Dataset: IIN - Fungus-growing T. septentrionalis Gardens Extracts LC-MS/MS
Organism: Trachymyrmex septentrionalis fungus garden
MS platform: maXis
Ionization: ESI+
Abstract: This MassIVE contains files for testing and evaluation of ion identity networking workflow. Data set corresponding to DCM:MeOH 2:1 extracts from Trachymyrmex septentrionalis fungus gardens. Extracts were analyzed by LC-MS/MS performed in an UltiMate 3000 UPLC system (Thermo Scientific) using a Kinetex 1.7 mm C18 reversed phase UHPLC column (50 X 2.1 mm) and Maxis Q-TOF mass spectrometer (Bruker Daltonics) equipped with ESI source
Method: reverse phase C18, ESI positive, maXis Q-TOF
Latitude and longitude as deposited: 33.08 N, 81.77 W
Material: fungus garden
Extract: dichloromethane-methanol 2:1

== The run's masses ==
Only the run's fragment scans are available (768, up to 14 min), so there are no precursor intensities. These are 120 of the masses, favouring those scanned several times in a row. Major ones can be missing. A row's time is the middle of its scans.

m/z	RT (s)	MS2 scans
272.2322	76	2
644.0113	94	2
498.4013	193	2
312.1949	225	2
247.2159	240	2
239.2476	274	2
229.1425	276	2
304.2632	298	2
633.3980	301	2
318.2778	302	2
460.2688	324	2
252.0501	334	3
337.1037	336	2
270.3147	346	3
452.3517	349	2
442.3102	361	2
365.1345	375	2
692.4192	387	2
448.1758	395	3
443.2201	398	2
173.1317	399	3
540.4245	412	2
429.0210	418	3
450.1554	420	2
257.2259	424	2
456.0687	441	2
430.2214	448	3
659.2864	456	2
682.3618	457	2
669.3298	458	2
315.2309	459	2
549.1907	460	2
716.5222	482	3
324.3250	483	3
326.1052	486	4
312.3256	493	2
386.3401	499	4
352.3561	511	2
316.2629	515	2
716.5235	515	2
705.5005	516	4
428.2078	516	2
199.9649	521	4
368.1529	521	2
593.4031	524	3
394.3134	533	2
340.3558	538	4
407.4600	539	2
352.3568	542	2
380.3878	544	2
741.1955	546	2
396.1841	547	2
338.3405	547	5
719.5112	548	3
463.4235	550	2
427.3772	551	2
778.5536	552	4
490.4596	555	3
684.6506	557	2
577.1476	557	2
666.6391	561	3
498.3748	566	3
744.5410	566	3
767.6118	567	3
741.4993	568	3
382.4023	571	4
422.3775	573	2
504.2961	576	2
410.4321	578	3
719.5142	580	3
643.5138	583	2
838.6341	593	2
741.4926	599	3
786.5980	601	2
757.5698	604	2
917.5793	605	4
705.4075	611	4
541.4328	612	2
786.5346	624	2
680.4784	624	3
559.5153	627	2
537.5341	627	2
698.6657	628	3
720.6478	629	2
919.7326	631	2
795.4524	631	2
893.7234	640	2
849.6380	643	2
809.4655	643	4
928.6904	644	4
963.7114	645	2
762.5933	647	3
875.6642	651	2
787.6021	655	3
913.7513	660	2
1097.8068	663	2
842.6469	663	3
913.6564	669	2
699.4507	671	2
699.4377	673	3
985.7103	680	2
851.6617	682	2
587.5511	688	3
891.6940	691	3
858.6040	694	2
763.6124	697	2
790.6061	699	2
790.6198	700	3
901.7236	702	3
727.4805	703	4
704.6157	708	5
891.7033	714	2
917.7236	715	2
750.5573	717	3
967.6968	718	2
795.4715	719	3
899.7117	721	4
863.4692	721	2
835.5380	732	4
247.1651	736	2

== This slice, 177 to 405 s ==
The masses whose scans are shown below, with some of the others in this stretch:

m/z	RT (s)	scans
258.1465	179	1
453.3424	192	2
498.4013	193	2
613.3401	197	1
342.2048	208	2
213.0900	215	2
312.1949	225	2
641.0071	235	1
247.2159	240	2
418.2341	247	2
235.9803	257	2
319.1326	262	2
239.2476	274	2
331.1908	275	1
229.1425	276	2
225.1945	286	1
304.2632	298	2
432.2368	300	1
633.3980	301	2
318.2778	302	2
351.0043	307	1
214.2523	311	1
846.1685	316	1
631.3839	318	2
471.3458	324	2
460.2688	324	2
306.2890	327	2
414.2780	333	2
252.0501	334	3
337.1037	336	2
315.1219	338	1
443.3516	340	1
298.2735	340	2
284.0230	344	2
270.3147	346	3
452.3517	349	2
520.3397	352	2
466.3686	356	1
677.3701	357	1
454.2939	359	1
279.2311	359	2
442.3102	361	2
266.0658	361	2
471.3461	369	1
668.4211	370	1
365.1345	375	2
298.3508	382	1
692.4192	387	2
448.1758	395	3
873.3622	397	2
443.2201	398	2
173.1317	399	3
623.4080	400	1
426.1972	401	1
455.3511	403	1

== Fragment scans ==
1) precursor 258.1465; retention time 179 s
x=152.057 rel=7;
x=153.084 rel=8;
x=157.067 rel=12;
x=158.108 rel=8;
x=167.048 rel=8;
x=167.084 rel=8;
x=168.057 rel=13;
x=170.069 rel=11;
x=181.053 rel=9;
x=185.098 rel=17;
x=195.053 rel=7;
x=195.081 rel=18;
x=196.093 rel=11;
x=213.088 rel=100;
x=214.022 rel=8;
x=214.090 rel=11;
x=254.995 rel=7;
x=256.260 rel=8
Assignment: Mass differences fit C2H7N to 213.088. Ion formula probably C16H20NO2+. This scan alone may not settle the call. Much of the strong signal is not assigned to this ion.

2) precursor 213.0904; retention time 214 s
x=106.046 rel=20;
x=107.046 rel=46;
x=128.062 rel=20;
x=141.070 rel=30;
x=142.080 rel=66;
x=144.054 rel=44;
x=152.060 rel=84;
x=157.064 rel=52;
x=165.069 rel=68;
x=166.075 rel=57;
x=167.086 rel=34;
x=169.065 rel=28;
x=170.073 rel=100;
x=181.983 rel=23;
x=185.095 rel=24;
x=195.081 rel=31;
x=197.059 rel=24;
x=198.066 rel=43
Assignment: Mass differences fit H2O to 195.081, CO to 185.095, CH2O2 to 167.086. Assigned ions: 195.081 C14H11O+, 169.065 C12H9O+, 167.086 C13H11+, 165.069 C13H9+, 157.064 C11H9O+, 141.070 C11H9+. Ion formula C14H13O2+; adduct and structure open. Much of the strong signal is not assigned to this ion.

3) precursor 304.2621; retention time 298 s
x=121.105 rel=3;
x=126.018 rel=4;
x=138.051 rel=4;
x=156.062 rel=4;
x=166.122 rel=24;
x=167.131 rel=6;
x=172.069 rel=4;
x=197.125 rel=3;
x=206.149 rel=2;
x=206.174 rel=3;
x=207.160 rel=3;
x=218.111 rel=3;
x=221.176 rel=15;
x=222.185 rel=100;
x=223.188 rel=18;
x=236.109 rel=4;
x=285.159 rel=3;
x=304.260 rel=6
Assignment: Ranked ion formulas (unconfirmed): C20H34NO+ 0.69. The first would be C20H33NO as [M+H]+. Assuming C20H34NO+: peaks explained: 222.185 C14H24NO+, 166.122 C10H16NO+.

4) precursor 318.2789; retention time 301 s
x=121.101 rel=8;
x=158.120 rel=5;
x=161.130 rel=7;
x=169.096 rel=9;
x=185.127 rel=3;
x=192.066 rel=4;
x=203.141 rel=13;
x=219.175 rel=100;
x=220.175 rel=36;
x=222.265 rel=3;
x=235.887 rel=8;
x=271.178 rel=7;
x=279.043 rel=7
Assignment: Ion formula probably C21H36NO+. This scan alone may not settle the call.

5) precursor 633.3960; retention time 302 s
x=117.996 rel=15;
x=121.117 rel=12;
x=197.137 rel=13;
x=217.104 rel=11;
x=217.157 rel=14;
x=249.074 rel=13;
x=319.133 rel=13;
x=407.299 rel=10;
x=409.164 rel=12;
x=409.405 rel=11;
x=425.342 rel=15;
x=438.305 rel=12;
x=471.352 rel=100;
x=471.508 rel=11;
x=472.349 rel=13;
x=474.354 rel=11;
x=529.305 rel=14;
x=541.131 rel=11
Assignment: Ion formula C36H57O9+; adduct and structure open. This scan alone may not settle the call.

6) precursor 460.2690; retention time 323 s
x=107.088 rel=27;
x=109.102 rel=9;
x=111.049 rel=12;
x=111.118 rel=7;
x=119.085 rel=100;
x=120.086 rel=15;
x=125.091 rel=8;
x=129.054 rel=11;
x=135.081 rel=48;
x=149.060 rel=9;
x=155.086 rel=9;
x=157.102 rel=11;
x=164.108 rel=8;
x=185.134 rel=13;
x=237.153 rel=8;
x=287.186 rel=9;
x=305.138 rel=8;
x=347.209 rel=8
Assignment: Assigned product ions: 185.134 C14H17+, 135.081 C9H11O+, 119.085 C9H11+. Ion formula probably C26H38NO6+.

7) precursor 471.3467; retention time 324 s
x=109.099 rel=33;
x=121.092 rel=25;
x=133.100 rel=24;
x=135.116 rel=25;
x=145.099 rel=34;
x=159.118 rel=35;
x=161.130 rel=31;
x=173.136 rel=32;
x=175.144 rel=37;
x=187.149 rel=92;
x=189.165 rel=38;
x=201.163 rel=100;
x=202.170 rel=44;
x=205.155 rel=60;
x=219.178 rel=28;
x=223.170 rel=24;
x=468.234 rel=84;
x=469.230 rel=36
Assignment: Peaks explained: 223.170 C14H23O2+, 201.163 C15H21+, 189.165 C14H21+, 187.149 C14H19+, 159.118 C12H15+, 135.116 C10H15+. Ion formula C30H47O4+; adduct and structure open. Much of the strong signal is not assigned to this ion.

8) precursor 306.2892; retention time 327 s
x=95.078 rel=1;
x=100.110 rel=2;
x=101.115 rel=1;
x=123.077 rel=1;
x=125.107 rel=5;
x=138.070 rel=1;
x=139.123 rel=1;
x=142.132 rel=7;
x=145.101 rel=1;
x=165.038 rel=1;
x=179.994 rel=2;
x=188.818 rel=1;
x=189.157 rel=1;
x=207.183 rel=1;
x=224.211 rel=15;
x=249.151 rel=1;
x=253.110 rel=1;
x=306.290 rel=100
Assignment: [M+H]+ of C19H35N3; best candidate, uncertain: 1,2,3-tricyclohexylguanidine, C1CCC(N=C(NC2CCCCC2)NC2CCCCC2)CC1.
Candidates for C19H35N3 [M+H]+, with the chance of each:
  0.60 1,2,3-tricyclohexylguanidine, C1CCC(N=C(NC2CCCCC2)NC2CCCCC2)CC1
  0.40 other

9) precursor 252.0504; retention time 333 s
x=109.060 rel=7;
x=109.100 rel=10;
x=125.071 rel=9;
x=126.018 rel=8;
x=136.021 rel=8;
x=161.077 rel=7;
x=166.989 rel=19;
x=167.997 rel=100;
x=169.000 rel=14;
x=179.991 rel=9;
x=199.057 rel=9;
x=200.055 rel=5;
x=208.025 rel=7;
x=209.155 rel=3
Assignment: Ion formula probably C12H14NOS2+. This scan alone may not settle the call. Much of the strong signal is not assigned to this ion.

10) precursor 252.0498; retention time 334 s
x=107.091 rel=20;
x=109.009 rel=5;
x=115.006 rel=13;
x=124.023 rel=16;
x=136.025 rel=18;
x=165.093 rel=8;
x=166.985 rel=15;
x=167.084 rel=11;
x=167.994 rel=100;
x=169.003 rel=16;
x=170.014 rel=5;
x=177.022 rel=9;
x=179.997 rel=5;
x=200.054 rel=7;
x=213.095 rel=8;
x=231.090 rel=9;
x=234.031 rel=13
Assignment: Assigned ions: 167.994 C7H6NS2+, 136.025 C4H10NS2+. Ion formula probably C12H14NOS2+.

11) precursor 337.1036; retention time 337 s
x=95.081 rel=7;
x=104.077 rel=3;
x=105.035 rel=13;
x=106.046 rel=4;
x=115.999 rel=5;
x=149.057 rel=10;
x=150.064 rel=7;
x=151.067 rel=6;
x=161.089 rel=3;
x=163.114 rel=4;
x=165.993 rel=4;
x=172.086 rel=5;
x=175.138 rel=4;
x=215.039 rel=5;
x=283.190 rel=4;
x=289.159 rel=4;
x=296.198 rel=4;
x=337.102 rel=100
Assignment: Ion formula probably C18H18NaO5+. Another ion of the same compound would help confirm this.

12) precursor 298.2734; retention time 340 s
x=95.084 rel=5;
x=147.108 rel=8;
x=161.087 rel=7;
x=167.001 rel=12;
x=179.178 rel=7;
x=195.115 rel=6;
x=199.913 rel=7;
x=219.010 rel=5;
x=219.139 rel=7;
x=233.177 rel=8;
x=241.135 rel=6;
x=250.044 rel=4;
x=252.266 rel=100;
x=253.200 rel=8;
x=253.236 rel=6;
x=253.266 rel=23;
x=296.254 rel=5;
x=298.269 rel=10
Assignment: Ion formula C18H36NO2+; adduct and structure open.

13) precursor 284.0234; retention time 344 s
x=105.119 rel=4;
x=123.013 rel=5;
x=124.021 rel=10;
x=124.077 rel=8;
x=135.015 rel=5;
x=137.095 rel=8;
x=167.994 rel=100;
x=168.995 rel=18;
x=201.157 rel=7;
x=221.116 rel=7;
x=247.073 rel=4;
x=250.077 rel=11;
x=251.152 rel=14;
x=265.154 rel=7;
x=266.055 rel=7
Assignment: Ranked ion formulas (unconfirmed): C8H11FNO7S+ 0.15.

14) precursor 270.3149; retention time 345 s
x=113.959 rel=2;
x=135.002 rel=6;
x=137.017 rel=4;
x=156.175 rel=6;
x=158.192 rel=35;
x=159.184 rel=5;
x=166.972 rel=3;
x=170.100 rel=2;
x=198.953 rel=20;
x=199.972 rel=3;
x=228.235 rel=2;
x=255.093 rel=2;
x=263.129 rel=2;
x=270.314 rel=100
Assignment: Ion formula C18H40N+; adduct and structure open.

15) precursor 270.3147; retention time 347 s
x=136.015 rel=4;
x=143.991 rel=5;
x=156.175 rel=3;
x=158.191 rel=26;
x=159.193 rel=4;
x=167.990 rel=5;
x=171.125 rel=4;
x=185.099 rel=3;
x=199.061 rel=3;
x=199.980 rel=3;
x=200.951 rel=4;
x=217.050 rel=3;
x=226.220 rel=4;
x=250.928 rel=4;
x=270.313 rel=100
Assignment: Assigned product ions: 158.191 C10H24N+, 156.175 C10H22N+. Ion formula probably C18H40N+.

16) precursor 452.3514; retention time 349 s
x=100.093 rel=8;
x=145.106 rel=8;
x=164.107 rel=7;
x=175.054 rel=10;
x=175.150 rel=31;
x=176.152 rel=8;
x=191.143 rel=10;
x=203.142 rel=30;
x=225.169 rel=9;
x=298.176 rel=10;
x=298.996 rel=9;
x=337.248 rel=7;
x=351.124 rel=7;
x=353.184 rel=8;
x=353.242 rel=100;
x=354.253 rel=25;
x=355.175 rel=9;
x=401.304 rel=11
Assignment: Ion formula probably C30H46NO2+. This scan alone may not settle the call.

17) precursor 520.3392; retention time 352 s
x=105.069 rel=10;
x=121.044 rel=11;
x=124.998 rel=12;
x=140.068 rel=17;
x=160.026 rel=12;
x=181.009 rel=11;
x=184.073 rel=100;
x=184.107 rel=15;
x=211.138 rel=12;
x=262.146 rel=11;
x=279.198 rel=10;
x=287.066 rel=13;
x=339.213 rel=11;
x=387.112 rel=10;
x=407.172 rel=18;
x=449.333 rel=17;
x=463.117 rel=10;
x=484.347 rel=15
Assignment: Assigned ions: 262.146 C15H20NO3+, 184.073 C5H15NO4P+. Tentatively the lipid LPC 18:2 (C26H50NO7P, [M+H]+).

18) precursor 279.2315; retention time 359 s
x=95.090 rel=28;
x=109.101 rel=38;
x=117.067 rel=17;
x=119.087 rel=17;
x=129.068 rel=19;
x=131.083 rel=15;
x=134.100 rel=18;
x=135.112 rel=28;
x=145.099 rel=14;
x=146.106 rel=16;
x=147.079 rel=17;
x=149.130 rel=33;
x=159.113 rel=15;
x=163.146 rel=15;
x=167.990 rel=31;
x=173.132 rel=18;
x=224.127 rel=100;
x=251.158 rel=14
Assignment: Assigned ions: 147.079 C10H11O+, 109.101 C8H13+. Ion formula probably C18H31O2+. Much of the strong signal is not assigned to this ion.

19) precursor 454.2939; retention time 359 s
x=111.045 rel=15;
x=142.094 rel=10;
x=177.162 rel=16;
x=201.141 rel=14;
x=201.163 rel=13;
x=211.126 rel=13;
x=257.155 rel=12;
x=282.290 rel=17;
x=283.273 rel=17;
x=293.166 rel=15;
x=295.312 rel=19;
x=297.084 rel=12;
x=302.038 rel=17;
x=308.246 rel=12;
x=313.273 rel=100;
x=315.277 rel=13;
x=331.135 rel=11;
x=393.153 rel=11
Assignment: Fragment formulas: 313.273 C19H37O3+, 201.163 C15H21+. [M+H]+ of LPE 16:0, C21H44NO7P (rule-based lipid annotation).

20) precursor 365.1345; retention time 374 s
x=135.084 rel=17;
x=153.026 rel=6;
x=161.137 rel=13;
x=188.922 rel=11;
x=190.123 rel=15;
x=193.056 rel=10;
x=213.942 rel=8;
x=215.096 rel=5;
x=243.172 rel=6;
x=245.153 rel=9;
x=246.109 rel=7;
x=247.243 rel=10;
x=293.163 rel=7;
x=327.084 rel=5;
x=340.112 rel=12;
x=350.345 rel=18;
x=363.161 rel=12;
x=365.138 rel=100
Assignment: Ion formula C20H22NaO5+; adduct and structure open. Another ion of the same compound would help confirm this.

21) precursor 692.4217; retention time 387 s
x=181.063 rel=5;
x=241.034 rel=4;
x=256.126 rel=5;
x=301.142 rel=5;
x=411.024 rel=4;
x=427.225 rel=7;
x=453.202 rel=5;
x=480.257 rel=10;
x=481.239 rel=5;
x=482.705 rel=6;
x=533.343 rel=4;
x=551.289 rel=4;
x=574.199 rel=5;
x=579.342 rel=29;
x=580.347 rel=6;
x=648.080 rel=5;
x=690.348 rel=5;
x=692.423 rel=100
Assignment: Ion formula probably C33H59N5NaO9+. Another ion of the same compound would help confirm this.

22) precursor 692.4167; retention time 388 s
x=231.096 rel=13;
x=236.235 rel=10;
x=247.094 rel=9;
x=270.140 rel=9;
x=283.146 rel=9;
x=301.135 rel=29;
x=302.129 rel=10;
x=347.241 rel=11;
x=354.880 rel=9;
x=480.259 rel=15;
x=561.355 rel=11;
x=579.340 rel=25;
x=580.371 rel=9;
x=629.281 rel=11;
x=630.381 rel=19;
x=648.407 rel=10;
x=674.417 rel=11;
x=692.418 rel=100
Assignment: Ion formula probably C33H59N5NaO9+. Another ion of the same compound would help confirm this.

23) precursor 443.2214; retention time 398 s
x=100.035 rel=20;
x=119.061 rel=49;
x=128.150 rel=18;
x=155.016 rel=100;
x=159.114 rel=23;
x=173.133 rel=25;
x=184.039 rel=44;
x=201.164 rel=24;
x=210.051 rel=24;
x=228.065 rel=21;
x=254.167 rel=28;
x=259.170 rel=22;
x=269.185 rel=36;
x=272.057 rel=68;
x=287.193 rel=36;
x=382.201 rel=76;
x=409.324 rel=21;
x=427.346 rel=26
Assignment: Small ions: 173.133 C13H17+.

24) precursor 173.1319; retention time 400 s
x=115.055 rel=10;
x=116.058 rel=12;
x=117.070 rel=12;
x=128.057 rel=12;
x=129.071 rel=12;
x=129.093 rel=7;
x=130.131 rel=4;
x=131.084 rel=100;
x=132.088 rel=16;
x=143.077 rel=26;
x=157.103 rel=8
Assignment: Mass differences fit C3H6 to 131.084, C4H8 to 117.070. Ion formula C13H17+; adduct and structure open. This scan alone may not settle the call.
Candidates for C13H18O [M+H-H2O]+, with the chance of each:
  0.05 4-(4-propan-2-ylphenyl)but-3-en-2-ol, CC(O)C=Cc1ccc(C(C)C)cc1
  0.05 2-(5,6,7,8-tetrahydronaphthalen-2-yl)propan-2-ol, CC(C)(O)c1ccc2c(c1)CCCC2
  0.90 other

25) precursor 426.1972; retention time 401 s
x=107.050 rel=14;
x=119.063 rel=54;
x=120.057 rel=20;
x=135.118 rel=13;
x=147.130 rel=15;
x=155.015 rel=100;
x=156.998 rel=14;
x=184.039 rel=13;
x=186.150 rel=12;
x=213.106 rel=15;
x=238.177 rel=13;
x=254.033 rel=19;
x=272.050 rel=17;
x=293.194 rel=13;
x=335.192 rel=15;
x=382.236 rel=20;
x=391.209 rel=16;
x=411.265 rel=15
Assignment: Small ions: 135.118 C10H15+, 107.050 C7H7O+.

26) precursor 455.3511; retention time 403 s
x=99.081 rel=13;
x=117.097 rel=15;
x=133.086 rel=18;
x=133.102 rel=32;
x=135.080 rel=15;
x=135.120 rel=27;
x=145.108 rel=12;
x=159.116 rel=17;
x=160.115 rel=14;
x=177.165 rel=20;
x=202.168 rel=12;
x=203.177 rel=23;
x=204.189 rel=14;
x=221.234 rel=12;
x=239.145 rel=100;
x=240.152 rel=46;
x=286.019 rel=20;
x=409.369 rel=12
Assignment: Fragment formulas: 239.145 C17H19O+, 159.116 C12H15+, 135.080 C9H11O+, 133.102 C10H13+, 99.081 C6H11O+. Ion formula C30H47O3+; adduct and structure open.

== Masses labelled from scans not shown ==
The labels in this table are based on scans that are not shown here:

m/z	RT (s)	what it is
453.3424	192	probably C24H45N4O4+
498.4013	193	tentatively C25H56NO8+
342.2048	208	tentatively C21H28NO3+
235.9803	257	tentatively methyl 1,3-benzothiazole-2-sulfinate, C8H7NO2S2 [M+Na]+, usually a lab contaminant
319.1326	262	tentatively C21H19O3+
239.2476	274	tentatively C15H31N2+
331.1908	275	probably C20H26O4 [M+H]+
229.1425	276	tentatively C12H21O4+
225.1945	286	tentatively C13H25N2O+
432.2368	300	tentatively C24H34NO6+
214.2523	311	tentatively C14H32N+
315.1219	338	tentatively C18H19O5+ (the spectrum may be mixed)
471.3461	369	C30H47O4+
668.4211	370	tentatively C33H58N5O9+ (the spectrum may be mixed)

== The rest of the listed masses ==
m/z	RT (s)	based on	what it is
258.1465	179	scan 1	tentatively C16H20NO2+ (the spectrum may be mixed)
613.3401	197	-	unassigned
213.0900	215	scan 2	probably C14H13O2+ (the spectrum may be mixed)
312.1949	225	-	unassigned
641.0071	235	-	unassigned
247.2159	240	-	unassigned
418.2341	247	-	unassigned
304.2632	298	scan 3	unassigned
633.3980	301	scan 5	probably C36H57O9+
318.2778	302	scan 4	tentatively C21H36NO+
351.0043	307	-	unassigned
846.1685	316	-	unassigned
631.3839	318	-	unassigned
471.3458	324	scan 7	probably C30H47O4+ (the spectrum may be mixed)
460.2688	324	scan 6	tentatively C26H38NO6+
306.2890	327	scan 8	tentatively 1,2,3-tricyclohexylguanidine, C19H35N3 [M+H]+, usually a lab contaminant
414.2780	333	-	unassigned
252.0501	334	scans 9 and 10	tentatively C12H14NOS2+ (the spectrum may be mixed)
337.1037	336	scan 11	tentatively C18H18NaO5+
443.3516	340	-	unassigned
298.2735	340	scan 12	C18H36NO2+
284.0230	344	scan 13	unassigned
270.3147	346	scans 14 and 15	probably C18H40N+
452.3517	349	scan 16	tentatively C30H46NO2+
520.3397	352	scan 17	tentatively LPC 18:2, C26H50NO7P [M+H]+
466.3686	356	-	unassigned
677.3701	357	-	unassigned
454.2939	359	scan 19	LPE 16:0, C21H44NO7P [M+H]+
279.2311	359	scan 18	tentatively C18H31O2+ (the spectrum may be mixed)
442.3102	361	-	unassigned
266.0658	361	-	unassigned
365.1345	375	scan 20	probably C20H22NaO5+
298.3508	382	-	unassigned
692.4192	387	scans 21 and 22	tentatively C33H59N5NaO9+
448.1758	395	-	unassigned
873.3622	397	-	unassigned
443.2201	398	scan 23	unassigned
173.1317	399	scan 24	probably C13H17+
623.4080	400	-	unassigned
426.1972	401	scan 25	unassigned
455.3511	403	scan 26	probably C30H47O3+